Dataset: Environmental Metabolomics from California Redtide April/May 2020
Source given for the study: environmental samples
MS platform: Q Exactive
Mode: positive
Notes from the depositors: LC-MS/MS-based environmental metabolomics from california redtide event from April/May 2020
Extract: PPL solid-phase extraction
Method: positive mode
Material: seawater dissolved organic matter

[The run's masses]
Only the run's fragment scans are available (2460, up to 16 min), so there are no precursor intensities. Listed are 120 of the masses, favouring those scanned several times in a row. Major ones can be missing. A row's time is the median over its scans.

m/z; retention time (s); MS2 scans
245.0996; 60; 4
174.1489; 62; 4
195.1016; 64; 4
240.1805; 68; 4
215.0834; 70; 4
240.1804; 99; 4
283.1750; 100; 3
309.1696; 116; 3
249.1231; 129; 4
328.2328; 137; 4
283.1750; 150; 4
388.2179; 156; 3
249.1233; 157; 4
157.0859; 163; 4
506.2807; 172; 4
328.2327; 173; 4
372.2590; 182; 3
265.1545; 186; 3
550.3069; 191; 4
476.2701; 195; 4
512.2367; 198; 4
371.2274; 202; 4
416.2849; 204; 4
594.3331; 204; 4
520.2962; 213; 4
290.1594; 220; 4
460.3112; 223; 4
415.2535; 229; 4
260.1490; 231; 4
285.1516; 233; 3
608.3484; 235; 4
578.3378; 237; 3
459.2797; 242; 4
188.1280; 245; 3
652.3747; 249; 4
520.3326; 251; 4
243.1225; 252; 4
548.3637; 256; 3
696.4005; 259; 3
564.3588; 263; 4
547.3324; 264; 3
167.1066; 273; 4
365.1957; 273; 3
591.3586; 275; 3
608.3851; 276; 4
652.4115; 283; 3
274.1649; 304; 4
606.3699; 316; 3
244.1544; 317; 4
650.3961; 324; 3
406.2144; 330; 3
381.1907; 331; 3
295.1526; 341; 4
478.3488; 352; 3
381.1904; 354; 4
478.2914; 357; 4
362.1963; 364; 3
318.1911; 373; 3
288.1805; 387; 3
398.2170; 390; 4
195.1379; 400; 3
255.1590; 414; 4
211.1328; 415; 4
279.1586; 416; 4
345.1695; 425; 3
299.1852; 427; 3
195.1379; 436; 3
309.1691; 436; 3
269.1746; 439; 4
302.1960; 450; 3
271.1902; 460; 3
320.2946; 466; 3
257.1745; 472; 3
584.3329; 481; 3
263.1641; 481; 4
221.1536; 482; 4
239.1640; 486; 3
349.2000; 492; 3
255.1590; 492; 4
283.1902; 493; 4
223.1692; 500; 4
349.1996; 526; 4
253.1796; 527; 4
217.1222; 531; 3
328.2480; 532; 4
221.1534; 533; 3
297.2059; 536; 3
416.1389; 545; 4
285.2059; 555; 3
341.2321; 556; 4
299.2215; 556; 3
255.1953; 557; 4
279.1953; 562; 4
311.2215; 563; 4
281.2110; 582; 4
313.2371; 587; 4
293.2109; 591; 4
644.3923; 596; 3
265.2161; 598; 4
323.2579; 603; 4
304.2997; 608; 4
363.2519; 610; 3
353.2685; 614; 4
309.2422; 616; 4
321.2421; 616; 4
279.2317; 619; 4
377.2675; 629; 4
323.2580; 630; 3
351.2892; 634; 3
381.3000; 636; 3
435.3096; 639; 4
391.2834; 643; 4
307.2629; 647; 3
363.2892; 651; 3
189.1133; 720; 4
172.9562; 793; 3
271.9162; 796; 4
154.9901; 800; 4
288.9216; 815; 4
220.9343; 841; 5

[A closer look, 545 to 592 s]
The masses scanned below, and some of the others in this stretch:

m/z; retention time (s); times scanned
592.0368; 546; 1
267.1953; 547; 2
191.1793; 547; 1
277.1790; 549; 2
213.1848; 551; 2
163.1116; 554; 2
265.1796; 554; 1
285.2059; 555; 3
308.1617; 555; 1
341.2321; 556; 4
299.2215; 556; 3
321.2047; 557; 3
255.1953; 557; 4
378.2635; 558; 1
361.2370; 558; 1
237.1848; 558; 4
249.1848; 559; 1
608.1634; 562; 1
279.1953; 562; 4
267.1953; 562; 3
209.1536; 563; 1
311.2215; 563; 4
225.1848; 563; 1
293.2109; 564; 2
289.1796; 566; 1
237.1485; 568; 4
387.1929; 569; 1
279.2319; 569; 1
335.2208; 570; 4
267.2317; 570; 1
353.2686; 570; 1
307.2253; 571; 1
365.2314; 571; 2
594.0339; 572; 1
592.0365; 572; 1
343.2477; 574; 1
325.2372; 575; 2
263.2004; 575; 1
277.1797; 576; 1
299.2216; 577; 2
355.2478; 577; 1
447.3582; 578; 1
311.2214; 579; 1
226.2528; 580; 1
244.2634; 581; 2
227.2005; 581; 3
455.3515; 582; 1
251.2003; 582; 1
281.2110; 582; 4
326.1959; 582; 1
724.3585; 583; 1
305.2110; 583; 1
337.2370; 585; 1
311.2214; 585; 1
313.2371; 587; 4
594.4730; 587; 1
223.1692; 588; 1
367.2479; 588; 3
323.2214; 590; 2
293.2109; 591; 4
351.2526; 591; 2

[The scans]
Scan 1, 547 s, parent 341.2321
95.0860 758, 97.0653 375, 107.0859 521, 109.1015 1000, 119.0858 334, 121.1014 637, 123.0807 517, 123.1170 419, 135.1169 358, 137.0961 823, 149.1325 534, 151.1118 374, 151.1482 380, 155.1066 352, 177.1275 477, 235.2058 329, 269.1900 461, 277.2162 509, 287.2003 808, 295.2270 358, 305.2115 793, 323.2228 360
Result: Likely formula C19H32O5 ([M+H]+, ion C19H33O5+). Confidence 0.80.
Peak assignments: 323.2228 C19H31O4+; 305.2115 C19H29O3+; 295.2270 C18H31O3+; 287.2003 C19H27O2+; 277.2162 C18H29O2+; 269.1900 C19H25O+; 235.2058 C16H27O+; 177.1275 C12H17O+; 155.1066 C9H15O2+; 151.1482 C11H19+; 151.1118 C10H15O+; 149.1325 C11H17+; 123.1170 C9H15+; 119.0858 C9H11+; 109.1015 C8H13+; 107.0859 C8H11+; 97.0653 C6H9O+; 95.0860 C7H11+

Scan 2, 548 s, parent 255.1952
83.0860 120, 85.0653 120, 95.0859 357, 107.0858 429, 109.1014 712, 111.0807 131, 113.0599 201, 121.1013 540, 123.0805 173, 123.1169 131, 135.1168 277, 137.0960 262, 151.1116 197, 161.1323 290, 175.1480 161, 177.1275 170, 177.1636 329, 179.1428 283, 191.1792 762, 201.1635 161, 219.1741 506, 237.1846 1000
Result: Ion formula C15H27O3+; adduct and structure open. Confidence 1.00.
Peak assignments: 237.1846 C15H25O2+; 219.1741 C15H23O+; 201.1635 C15H21+; 191.1792 C14H23+; 179.1428 C12H19O+; 177.1636 C13H21+; 177.1275 C12H17O+; 175.1480 C13H19+; 161.1323 C12H17+; 151.1116 C10H15O+; 123.1169 C9H15+; 113.0599 C6H9O2+; 111.0807 C7H11O+; 109.1014 C8H13+; 107.0858 C8H11+; 95.0859 C7H11+; 85.0653 C5H9O+; 83.0860 C6H11+

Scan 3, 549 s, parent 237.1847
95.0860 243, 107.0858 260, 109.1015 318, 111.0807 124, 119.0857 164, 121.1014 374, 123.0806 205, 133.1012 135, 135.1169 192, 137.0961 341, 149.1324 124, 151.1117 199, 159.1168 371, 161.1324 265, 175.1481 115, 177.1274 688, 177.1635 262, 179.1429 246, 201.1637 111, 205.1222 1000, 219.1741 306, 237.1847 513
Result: Ion formula C15H25O2+; adduct and structure open. Confidence 1.00.
Peak assignments: 237.1847 C15H25O2+ (precursor); 219.1741 C15H23O+; 201.1637 C15H21+; 179.1429 C12H19O+; 177.1635 C13H21+; 177.1274 C12H17O+; 175.1481 C13H19+; 161.1324 C12H17+; 159.1168 C12H15+; 151.1117 C10H15O+; 149.1324 C11H17+; 119.0857 C9H11+; 111.0807 C7H11O+; 109.1015 C8H13+; 107.0858 C8H11+; 95.0860 C7H11+

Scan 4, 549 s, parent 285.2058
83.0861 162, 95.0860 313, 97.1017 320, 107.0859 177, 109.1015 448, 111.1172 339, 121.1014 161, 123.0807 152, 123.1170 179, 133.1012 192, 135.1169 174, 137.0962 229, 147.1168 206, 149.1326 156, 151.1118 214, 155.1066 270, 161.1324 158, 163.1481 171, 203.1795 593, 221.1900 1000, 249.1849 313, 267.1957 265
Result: Ion formula C16H29O4+; adduct and structure open. Confidence 0.99.
Peak assignments: 267.1957 C16H27O3+; 249.1849 C16H25O2+; 221.1900 C15H25O+; 203.1795 C15H23+; 163.1481 C12H19+; 155.1066 C9H15O2+; 151.1118 C10H15O+; 149.1326 C11H17+; 147.1168 C11H15+; 123.1170 C9H15+; 111.1172 C8H15+; 109.1015 C8H13+; 107.0859 C8H11+; 97.1017 C7H13+; 95.0860 C7H11+; 83.0861 C6H11+

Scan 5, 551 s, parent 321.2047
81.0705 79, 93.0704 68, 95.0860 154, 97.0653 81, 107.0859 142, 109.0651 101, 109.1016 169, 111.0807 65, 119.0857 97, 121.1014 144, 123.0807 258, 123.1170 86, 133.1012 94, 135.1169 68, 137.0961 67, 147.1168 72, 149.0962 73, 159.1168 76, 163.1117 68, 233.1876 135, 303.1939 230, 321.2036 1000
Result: Losses from the precursor: H2O to 303.1939. Small ions: 163.1117 C11H15O+, 159.1168 C12H15+, 147.1168 C11H15+, 123.1170 C9H15+, 119.0857 C9H11+, 111.0807 C7H11O+, 109.1016 C8H13+, 109.0651 C7H9O+, 107.0859 C8H11+, 97.0653 C6H9O+, 95.0860 C7H11+, 93.0704 C7H9+, 81.0705 C6H9+.

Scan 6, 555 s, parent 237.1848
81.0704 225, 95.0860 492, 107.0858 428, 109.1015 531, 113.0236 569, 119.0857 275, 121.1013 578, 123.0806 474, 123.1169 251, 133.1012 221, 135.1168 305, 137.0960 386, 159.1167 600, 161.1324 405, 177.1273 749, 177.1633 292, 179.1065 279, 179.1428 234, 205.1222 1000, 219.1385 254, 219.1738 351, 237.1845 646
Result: Ion formula C15H25O2+; adduct and structure open. Confidence 1.00.
Peak assignments: 237.1845 C15H25O2+ (precursor); 179.1428 C12H19O+; 179.1065 C11H15O2+; 177.1633 C13H21+; 177.1273 C12H17O+; 161.1324 C12H17+; 159.1167 C12H15+; 123.1169 C9H15+; 119.0857 C9H11+; 109.1015 C8H13+; 107.0858 C8H11+; 95.0860 C7H11+; 81.0704 C6H9+

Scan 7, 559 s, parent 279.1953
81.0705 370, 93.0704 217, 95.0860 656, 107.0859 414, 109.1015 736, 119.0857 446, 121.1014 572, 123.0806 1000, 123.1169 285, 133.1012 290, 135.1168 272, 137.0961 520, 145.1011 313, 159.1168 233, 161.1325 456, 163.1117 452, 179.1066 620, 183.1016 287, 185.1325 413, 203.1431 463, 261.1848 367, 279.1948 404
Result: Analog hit: 5-hydroxyculmorin | CC1(C)C(O)CCC2(C)C3C(O)CC2(C)C(O)C31 | [M+H-H2O]+ | delta +42.0106 | +C2H2O. That gives C17H27O3+. The formula is firmer than the structure.
Peak assignments: 279.1948 C17H27O3+ (precursor); 261.1848 C17H25O2+; 203.1431 C14H19O+; 179.1066 C11H15O2+; 163.1117 C11H15O+; 161.1325 C12H17+; 159.1168 C12H15+; 123.1169 C9H15+; 119.0857 C9H11+; 109.1015 C8H13+; 107.0859 C8H11+; 95.0860 C7H11+; 93.0704 C7H9+; 81.0705 C6H9+

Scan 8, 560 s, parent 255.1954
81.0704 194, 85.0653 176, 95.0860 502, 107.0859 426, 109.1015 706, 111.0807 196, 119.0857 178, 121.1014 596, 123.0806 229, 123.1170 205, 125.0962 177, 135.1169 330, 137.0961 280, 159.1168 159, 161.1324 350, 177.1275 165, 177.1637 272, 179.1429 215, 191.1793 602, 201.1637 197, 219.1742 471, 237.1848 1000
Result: Likely formula C15H26O3 ([M+H]+, ion C15H27O3+). Confidence 0.86.
Peak assignments: 237.1848 C15H25O2+; 219.1742 C15H23O+; 201.1637 C15H21+; 191.1793 C14H23+; 179.1429 C12H19O+; 177.1637 C13H21+; 177.1275 C12H17O+; 161.1324 C12H17+; 159.1168 C12H15+; 125.0962 C8H13O+; 123.1170 C9H15+; 119.0857 C9H11+; 111.0807 C7H11O+; 109.1015 C8H13+; 107.0859 C8H11+; 95.0860 C7H11+; 85.0653 C5H9O+; 81.0704 C6H9+

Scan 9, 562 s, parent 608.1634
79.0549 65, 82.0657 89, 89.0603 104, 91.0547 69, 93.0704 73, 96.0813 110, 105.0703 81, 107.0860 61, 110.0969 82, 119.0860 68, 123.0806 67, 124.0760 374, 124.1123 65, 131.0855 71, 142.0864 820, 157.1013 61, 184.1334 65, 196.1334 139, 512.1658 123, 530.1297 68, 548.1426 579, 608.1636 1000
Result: Small ions: 157.1013 C12H13+, 142.0864 C7H12NO2+, 131.0855 C10H11+, 124.1123 C8H14N+, 124.0760 C7H10NO+, 119.0860 C9H11+, 110.0969 C7H12N+, 107.0860 C8H11+, 105.0703 C8H9+, 96.0813 C6H10N+, 93.0704 C7H9+, 91.0547 C7H7+, 89.0603 C4H9O2+, 82.0657 C5H8N+, 79.0549 C6H7+.

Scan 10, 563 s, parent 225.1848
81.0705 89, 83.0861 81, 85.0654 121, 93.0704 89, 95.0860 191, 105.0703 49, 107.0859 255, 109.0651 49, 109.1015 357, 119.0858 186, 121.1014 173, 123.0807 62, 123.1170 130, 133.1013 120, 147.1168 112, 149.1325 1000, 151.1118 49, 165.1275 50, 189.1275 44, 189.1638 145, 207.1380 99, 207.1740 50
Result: Likely formula C14H24O2 ([M+H]+, ion C14H25O2+). Confidence 0.74.
Peak assignments: 207.1740 C14H23O+; 189.1638 C14H21+; 165.1275 C11H17O+; 151.1118 C10H15O+; 149.1325 C11H17+; 147.1168 C11H15+; 123.1170 C9H15+; 119.0858 C9H11+; 109.1015 C8H13+; 109.0651 C7H9O+; 107.0859 C8H11+; 105.0703 C8H9+; 95.0860 C7H11+; 93.0704 C7H9+; 85.0654 C5H9O+; 83.0861 C6H11+; 81.0705 C6H9+

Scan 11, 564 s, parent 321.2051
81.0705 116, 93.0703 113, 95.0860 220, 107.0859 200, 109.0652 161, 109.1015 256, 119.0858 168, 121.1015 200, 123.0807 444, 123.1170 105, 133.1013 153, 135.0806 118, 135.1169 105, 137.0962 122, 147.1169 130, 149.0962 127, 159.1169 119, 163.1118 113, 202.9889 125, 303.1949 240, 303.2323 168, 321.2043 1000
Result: Losses from the precursor: H2O to 303.1949. Small ions: 163.1118 C11H15O+, 159.1169 C12H15+, 147.1169 C11H15+, 123.1170 C9H15+, 119.0858 C9H11+, 109.1015 C8H13+, 109.0652 C7H9O+, 107.0859 C8H11+, 95.0860 C7H11+, 93.0703 C7H9+, 81.0705 C6H9+.

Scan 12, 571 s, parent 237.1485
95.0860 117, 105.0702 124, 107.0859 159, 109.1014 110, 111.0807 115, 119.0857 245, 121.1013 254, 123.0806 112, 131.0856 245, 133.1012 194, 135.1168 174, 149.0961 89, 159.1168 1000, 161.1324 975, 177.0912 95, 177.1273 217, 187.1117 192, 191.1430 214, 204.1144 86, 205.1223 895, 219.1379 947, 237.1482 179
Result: Likely formula C14H20O3 ([M+H]+, ion C14H21O3+). Confidence 0.90.
Peak assignments: 237.1482 C14H21O3+ (precursor); 219.1379 C14H19O2+; 205.1223 C13H17O2+; 191.1430 C13H19O+; 187.1117 C13H15O+; 177.1273 C12H17O+; 177.0912 C11H13O2+; 161.1324 C12H17+; 159.1168 C12H15+; 131.0856 C10H11+; 119.0857 C9H11+; 111.0807 C7H11O+; 109.1014 C8H13+; 107.0859 C8H11+; 105.0702 C8H9+; 95.0860 C7H11+

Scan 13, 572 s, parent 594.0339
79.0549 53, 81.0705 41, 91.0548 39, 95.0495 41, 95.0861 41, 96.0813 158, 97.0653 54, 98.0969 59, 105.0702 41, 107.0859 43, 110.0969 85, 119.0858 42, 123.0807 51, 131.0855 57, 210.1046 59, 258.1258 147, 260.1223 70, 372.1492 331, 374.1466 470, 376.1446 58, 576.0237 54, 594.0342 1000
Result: Small ions: 131.0855 C10H11+, 119.0858 C9H11+, 110.0969 C7H12N+, 107.0859 C8H11+, 105.0702 C8H9+, 98.0969 C6H12N+, 97.0653 C6H9O+, 96.0813 C6H10N+, 95.0861 C7H11+, 95.0495 C6H7O+, 91.0548 C7H7+, 81.0705 C6H9+, 79.0549 C6H7+.

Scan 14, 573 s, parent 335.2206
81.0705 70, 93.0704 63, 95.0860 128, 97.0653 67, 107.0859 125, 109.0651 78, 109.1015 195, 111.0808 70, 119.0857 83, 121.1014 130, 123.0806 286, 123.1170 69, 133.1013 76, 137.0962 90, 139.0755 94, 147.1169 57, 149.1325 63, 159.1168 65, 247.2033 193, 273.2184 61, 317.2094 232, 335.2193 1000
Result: Likely formula C18H32O4 ([M+Na]+, ion C18H32NaO4+). Confidence 0.78.
Peak assignments: 335.2193 C18H32NaO4+ (precursor); 317.2094 C18H30NaO3+; 247.2033 C15H28NaO+; 159.1168 C12H15+; 149.1325 C11H17+; 147.1169 C11H15+; 139.0755 C8H11O2+; 123.1170 C9H15+; 119.0857 C9H11+; 111.0808 C7H11O+; 109.1015 C8H13+; 109.0651 C7H9O+; 107.0859 C8H11+; 97.0653 C6H9O+; 95.0860 C7H11+; 93.0704 C7H9+; 81.0705 C6H9+

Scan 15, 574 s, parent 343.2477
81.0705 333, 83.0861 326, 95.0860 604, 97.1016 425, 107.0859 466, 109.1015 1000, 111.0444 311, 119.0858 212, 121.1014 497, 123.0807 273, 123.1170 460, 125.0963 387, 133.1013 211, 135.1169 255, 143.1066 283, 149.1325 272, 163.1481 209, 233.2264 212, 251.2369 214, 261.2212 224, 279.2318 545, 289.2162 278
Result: Likely formula C19H34O5 ([M+H]+, ion C19H35O5+). Confidence 0.88.
Structure candidates for C19H34O5 [M+H]+, most likely first: 2,2,14,14-tetramethyl-8-oxopentadecanedioic acid, CC(C)(CCCCCC(=O)CCCCCC(C)(C)C(=O)O)C(=O)O, p=28%; something else, p=72%
Peak assignments: 289.2162 C19H29O2+; 279.2318 C18H31O2+; 261.2212 C18H29O+; 251.2369 C17H31O+; 233.2264 C17H29+; 163.1481 C12H19+; 149.1325 C11H17+; 143.1066 C8H15O2+; 125.0963 C8H13O+; 123.1170 C9H15+; 119.0858 C9H11+; 111.0444 C6H7O2+; 109.1015 C8H13+; 107.0859 C8H11+; 97.1016 C7H13+; 95.0860 C7H11+; 83.0861 C6H11+; 81.0705 C6H9+

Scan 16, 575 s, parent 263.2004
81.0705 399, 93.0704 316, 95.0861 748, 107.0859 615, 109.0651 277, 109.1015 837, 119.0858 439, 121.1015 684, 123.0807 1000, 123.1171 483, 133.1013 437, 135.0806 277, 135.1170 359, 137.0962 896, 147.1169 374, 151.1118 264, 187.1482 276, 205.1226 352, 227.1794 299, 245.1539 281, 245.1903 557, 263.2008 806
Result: Ion formula C17H27O2+; adduct and structure open. May be an in-source fragment. Confidence 0.99.
Peak assignments: 263.2008 C17H27O2+ (precursor); 245.1903 C17H25O+; 227.1794 C17H23+; 205.1226 C13H17O2+; 187.1482 C14H19+; 151.1118 C10H15O+; 147.1169 C11H15+; 123.1171 C9H15+; 119.0858 C9H11+; 109.1015 C8H13+; 109.0651 C7H9O+; 107.0859 C8H11+; 95.0861 C7H11+; 93.0704 C7H9+; 81.0705 C6H9+

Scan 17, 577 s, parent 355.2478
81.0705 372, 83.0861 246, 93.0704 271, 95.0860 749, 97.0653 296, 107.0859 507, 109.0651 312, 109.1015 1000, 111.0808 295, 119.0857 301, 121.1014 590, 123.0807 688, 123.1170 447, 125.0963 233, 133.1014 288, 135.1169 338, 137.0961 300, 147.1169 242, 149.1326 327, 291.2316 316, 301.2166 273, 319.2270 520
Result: Likely formula C20H34O5 ([M+H]+, ion C20H35O5+). Confidence 0.77.
Peak assignments: 319.2270 C20H31O3+; 301.2166 C20H29O2+; 149.1326 C11H17+; 147.1169 C11H15+; 125.0963 C8H13O+; 123.1170 C9H15+; 119.0857 C9H11+; 111.0808 C7H11O+; 109.1015 C8H13+; 109.0651 C7H9O+; 107.0859 C8H11+; 97.0653 C6H9O+; 95.0860 C7H11+; 93.0704 C7H9+; 83.0861 C6H11+; 81.0705 C6H9+

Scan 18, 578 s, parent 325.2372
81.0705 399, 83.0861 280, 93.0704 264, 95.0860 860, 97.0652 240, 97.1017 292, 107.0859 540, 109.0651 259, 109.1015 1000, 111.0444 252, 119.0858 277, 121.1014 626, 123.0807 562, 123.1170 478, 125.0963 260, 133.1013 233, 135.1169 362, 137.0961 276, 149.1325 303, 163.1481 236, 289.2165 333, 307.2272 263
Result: Appears at about the same time as scan 15, and together they fit one molecule, C19H34O5, as [M+H]+ there and [M+H-H2O]+ here. That would make the ion C19H33O4+.
Peak assignments: 307.2272 C19H31O3+; 289.2165 C19H29O2+; 163.1481 C12H19+; 149.1325 C11H17+; 125.0963 C8H13O+; 123.1170 C9H15+; 119.0858 C9H11+; 111.0444 C6H7O2+; 109.1015 C8H13+; 109.0651 C7H9O+; 107.0859 C8H11+; 97.1017 C7H13+; 97.0652 C6H9O+; 95.0860 C7H11+; 93.0704 C7H9+; 83.0861 C6H11+; 81.0705 C6H9+

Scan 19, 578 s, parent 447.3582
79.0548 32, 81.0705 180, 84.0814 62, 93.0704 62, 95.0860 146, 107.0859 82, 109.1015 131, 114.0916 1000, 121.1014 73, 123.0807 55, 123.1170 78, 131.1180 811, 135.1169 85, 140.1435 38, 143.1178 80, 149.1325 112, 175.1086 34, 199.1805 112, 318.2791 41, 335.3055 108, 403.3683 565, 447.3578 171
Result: Likely formula C27H46N2O3 ([M+H]+, ion C27H47N2O3+). Confidence 0.98. Likely class: Prenol lipids.
Peak assignments: 447.3578 C27H47N2O3+ (precursor); 403.3683 C26H47N2O+; 318.2791 C21H36NO+; 199.1805 C11H23N2O+; 149.1325 C11H17+; 143.1178 C7H15N2O+; 131.1180 C6H15N2O+; 123.1170 C9H15+; 114.0916 C6H12NO+; 109.1015 C8H13+; 107.0859 C8H11+; 95.0860 C7H11+; 93.0704 C7H9+; 84.0814 C5H10N+; 81.0705 C6H9+

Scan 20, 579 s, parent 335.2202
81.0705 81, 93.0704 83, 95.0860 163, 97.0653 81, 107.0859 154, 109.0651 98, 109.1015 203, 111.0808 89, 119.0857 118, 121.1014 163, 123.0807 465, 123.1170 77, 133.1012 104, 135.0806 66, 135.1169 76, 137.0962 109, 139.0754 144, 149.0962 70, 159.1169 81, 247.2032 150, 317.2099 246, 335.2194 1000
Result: Ion formula C18H32NaO4+; adduct and structure open. Another ion of the same compound would help confirm this. Confidence 0.93.
Peak assignments: 335.2194 C18H32NaO4+ (precursor); 317.2099 C18H30NaO3+; 247.2032 C15H28NaO+; 159.1169 C12H15+; 139.0754 C8H11O2+; 123.1170 C9H15+; 119.0857 C9H11+; 111.0808 C7H11O+; 109.1015 C8H13+; 109.0651 C7H9O+; 107.0859 C8H11+; 97.0653 C6H9O+; 95.0860 C7H11+; 93.0704 C7H9+; 81.0705 C6H9+

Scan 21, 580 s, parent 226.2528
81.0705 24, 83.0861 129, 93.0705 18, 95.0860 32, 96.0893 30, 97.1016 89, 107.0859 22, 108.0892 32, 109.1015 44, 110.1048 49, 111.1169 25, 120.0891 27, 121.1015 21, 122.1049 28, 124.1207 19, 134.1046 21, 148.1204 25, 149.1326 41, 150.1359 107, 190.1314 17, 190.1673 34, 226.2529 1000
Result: Ion formula C15H32N+; adduct and structure open.

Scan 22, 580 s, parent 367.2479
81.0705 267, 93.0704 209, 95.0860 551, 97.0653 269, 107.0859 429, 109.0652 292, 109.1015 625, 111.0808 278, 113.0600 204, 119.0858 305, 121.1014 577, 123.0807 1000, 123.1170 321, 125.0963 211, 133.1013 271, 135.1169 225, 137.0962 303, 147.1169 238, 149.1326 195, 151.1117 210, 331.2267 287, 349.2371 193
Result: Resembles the [M+H]+ spectrum of 6-Oxocativic acid (CC1=CC(=O)C2C(C)(C)CCCC2(C)C1CCC(C)CC(=O)O, m/z 321.2424); the precursor differs by +CH2O2. Formula C21H34O5, [M+H]+. The scaffold is a hypothesis.
Peak assignments: 331.2267 C21H31O3+; 151.1117 C10H15O+; 149.1326 C11H17+; 147.1169 C11H15+; 123.1170 C9H15+; 119.0858 C9H11+; 109.1015 C8H13+; 109.0652 C7H9O+; 107.0859 C8H11+; 97.0653 C6H9O+; 95.0860 C7H11+; 93.0704 C7H9+; 81.0705 C6H9+

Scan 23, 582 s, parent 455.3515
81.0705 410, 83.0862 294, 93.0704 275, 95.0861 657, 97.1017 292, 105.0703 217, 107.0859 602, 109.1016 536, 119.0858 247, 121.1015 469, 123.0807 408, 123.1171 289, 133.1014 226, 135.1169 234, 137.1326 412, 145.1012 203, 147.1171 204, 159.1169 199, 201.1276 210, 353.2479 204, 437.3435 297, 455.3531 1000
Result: Ion formula C30H47O3+; adduct and structure open. Confidence 1.00.
Peak assignments: 455.3531 C30H47O3+ (precursor); 437.3435 C30H45O2+; 353.2479 C24H33O2+; 201.1276 C14H17O+; 159.1169 C12H15+; 147.1171 C11H15+; 137.1326 C10H17+; 123.1171 C9H15+; 119.0858 C9H11+; 109.1016 C8H13+; 107.0859 C8H11+; 105.0703 C8H9+; 97.1017 C7H13+; 95.0861 C7H11+; 93.0704 C7H9+; 83.0862 C6H11+; 81.0705 C6H9+

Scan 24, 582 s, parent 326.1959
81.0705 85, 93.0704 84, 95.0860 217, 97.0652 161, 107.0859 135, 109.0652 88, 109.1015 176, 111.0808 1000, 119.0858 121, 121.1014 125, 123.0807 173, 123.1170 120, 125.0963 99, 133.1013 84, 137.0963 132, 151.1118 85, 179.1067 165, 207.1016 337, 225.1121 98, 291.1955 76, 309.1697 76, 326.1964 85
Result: Ion formula probably C17H28NO5+. Confidence 0.88.
Peak assignments: 326.1964 C17H28NO5+ (precursor); 309.1697 C17H25O5+; 225.1121 C12H17O4+; 207.1016 C12H15O3+; 179.1067 C11H15O2+; 151.1118 C10H15O+; 125.0963 C8H13O+; 123.1170 C9H15+; 119.0858 C9H11+; 111.0808 C7H11O+; 109.1015 C8H13+; 109.0652 C7H9O+; 107.0859 C8H11+; 97.0652 C6H9O+; 95.0860 C7H11+; 93.0704 C7H9+; 81.0705 C6H9+

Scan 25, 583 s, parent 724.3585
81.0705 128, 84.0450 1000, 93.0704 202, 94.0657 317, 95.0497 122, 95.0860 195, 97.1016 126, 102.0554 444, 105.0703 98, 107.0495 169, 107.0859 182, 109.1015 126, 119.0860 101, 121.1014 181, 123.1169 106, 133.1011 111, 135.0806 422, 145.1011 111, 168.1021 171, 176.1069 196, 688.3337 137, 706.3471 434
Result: Best formula C40H48F3N3O6 as [M+H]+; not identified further.
Peak assignments: 706.3471 C40H47F3N3O5+; 688.3337 C40H46F2N2O6+•; 176.1069 C11H14NO+; 168.1021 C9H14NO2+; 123.1169 C9H15+; 119.0860 C9H11+; 109.1015 C8H13+; 107.0859 C8H11+; 107.0495 C7H7O+; 105.0703 C8H9+; 102.0554 C4H8NO2+; 97.1016 C7H13+; 95.0860 C7H11+; 84.0450 C4H6NO+; 81.0705 C6H9+

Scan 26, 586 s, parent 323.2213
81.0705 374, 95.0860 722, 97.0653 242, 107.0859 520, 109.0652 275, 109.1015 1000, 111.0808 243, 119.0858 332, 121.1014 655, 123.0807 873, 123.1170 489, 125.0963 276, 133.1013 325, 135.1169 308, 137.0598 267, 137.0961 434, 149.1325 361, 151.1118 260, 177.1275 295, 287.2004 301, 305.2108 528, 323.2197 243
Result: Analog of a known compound (CC1=C(CCC(C)CC(=O)O)C2(C)CCCC(C)(C)C2C(=O)C1); mass difference +1.9793, +O -CH2. Formula C19H30O4, [M+H]+. Treat the relationship as a lead only.
Peak assignments: 323.2197 C19H31O4+ (precursor); 287.2004 C19H27O2+; 177.1275 C12H17O+; 151.1118 C10H15O+; 149.1325 C11H17+; 137.0598 C8H9O2+; 125.0963 C8H13O+; 123.1170 C9H15+; 119.0858 C9H11+; 111.0808 C7H11O+; 109.1015 C8H13+; 109.0652 C7H9O+; 107.0859 C8H11+; 97.0653 C6H9O+; 95.0860 C7H11+; 81.0705 C6H9+

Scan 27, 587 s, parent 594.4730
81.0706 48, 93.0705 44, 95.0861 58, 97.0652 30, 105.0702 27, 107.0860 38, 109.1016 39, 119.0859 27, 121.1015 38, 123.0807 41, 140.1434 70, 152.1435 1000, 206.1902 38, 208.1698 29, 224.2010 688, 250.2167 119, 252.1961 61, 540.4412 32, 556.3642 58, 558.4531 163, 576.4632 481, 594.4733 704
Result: Ion formula C35H64NO6+; adduct and structure open. Confidence 0.98.
Peak assignments: 594.4733 C35H64NO6+ (precursor); 576.4632 C35H62NO5+; 558.4531 C35H60NO4+; 252.1961 C15H26NO2+; 250.2167 C16H28NO+; 224.2010 C14H26NO+; 152.1435 C10H18N+; 140.1434 C9H18N+; 95.0861 C7H11+; 93.0705 C7H9+; 81.0706 C6H9+

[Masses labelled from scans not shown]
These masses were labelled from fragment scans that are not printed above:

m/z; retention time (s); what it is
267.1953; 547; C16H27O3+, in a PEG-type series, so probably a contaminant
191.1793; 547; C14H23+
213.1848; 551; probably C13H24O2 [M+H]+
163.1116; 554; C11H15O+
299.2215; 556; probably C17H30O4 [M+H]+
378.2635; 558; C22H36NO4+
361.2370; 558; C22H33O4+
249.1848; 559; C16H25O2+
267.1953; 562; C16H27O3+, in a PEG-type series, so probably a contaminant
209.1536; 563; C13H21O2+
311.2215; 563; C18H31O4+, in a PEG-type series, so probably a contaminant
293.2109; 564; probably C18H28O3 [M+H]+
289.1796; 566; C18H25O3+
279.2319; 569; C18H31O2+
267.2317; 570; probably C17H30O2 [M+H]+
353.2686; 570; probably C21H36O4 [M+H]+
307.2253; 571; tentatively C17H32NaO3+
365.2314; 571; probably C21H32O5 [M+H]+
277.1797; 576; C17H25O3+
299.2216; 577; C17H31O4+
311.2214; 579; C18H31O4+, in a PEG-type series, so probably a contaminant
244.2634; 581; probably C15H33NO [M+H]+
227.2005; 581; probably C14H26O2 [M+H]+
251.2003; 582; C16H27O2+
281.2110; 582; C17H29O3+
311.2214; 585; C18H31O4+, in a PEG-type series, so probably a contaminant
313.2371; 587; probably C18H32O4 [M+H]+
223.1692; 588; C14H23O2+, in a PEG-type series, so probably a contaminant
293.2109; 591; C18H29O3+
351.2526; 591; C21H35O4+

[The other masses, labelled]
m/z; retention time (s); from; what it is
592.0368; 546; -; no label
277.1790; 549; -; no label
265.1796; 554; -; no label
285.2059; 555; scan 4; C16H29O4+
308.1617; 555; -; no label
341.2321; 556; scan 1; probably C19H32O5 [M+H]+
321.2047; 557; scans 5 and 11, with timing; probably [M+Na]+ of the molecule that gives 299.2215 (C17H30O4)
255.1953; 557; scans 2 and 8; probably C15H26O3 [M+H]+
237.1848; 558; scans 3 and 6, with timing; probably [M+H-H2O]+ of the molecule that gives 255.1953 (C15H26O3)
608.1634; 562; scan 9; no label
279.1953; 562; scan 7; C17H27O3+
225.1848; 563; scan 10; probably C14H24O2 [M+H]+
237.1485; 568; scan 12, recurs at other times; probably C14H20O3 [M+H]+ (perhaps background, or a peak's tail)
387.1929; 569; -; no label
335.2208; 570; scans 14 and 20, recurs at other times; probably C18H32O4 [M+Na]+ (perhaps background, or a peak's tail)
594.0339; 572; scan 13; no label
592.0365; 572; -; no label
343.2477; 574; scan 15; probably C19H34O5 [M+H]+
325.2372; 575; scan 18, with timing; probably [M+H-H2O]+ of the molecule that gives 343.2477 (C19H34O5)
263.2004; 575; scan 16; C17H27O2+
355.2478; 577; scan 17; probably C20H34O5 [M+H]+, in a PEG-type series, so probably a contaminant
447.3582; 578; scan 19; probably C27H46N2O3 [M+H]+
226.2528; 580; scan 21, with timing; probably [M+H-H2O]+ of the molecule that gives 244.2634 (C15H33NO)
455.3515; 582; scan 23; C30H47O3+
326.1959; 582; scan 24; tentatively C17H28NO5+
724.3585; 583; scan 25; probably C40H48F3N3O6 [M+H]+
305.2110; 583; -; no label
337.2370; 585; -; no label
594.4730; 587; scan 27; C35H64NO6+
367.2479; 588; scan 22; probably C21H34O5 [M+H]+
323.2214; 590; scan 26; probably C19H30O4 [M+H]+

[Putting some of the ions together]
- At 556 s, 2 masses probably come from one molecule, C17H30O4: 299.2215 [M+H]+ and 321.2047 [M+Na]+.
- At 557 s, 2 masses probably come from one molecule, C15H26O3: 255.1953 [M+H]+ and 237.1848 [M+H-H2O]+.
- At 574 s, 2 masses probably come from one molecule, C19H34O5: 343.2477 [M+H]+ and 325.2372 [M+H-H2O]+.
- At 581 s, 2 masses probably come from one molecule, C15H33NO: 244.2634 [M+H]+ and 226.2528 [M+H-H2O]+.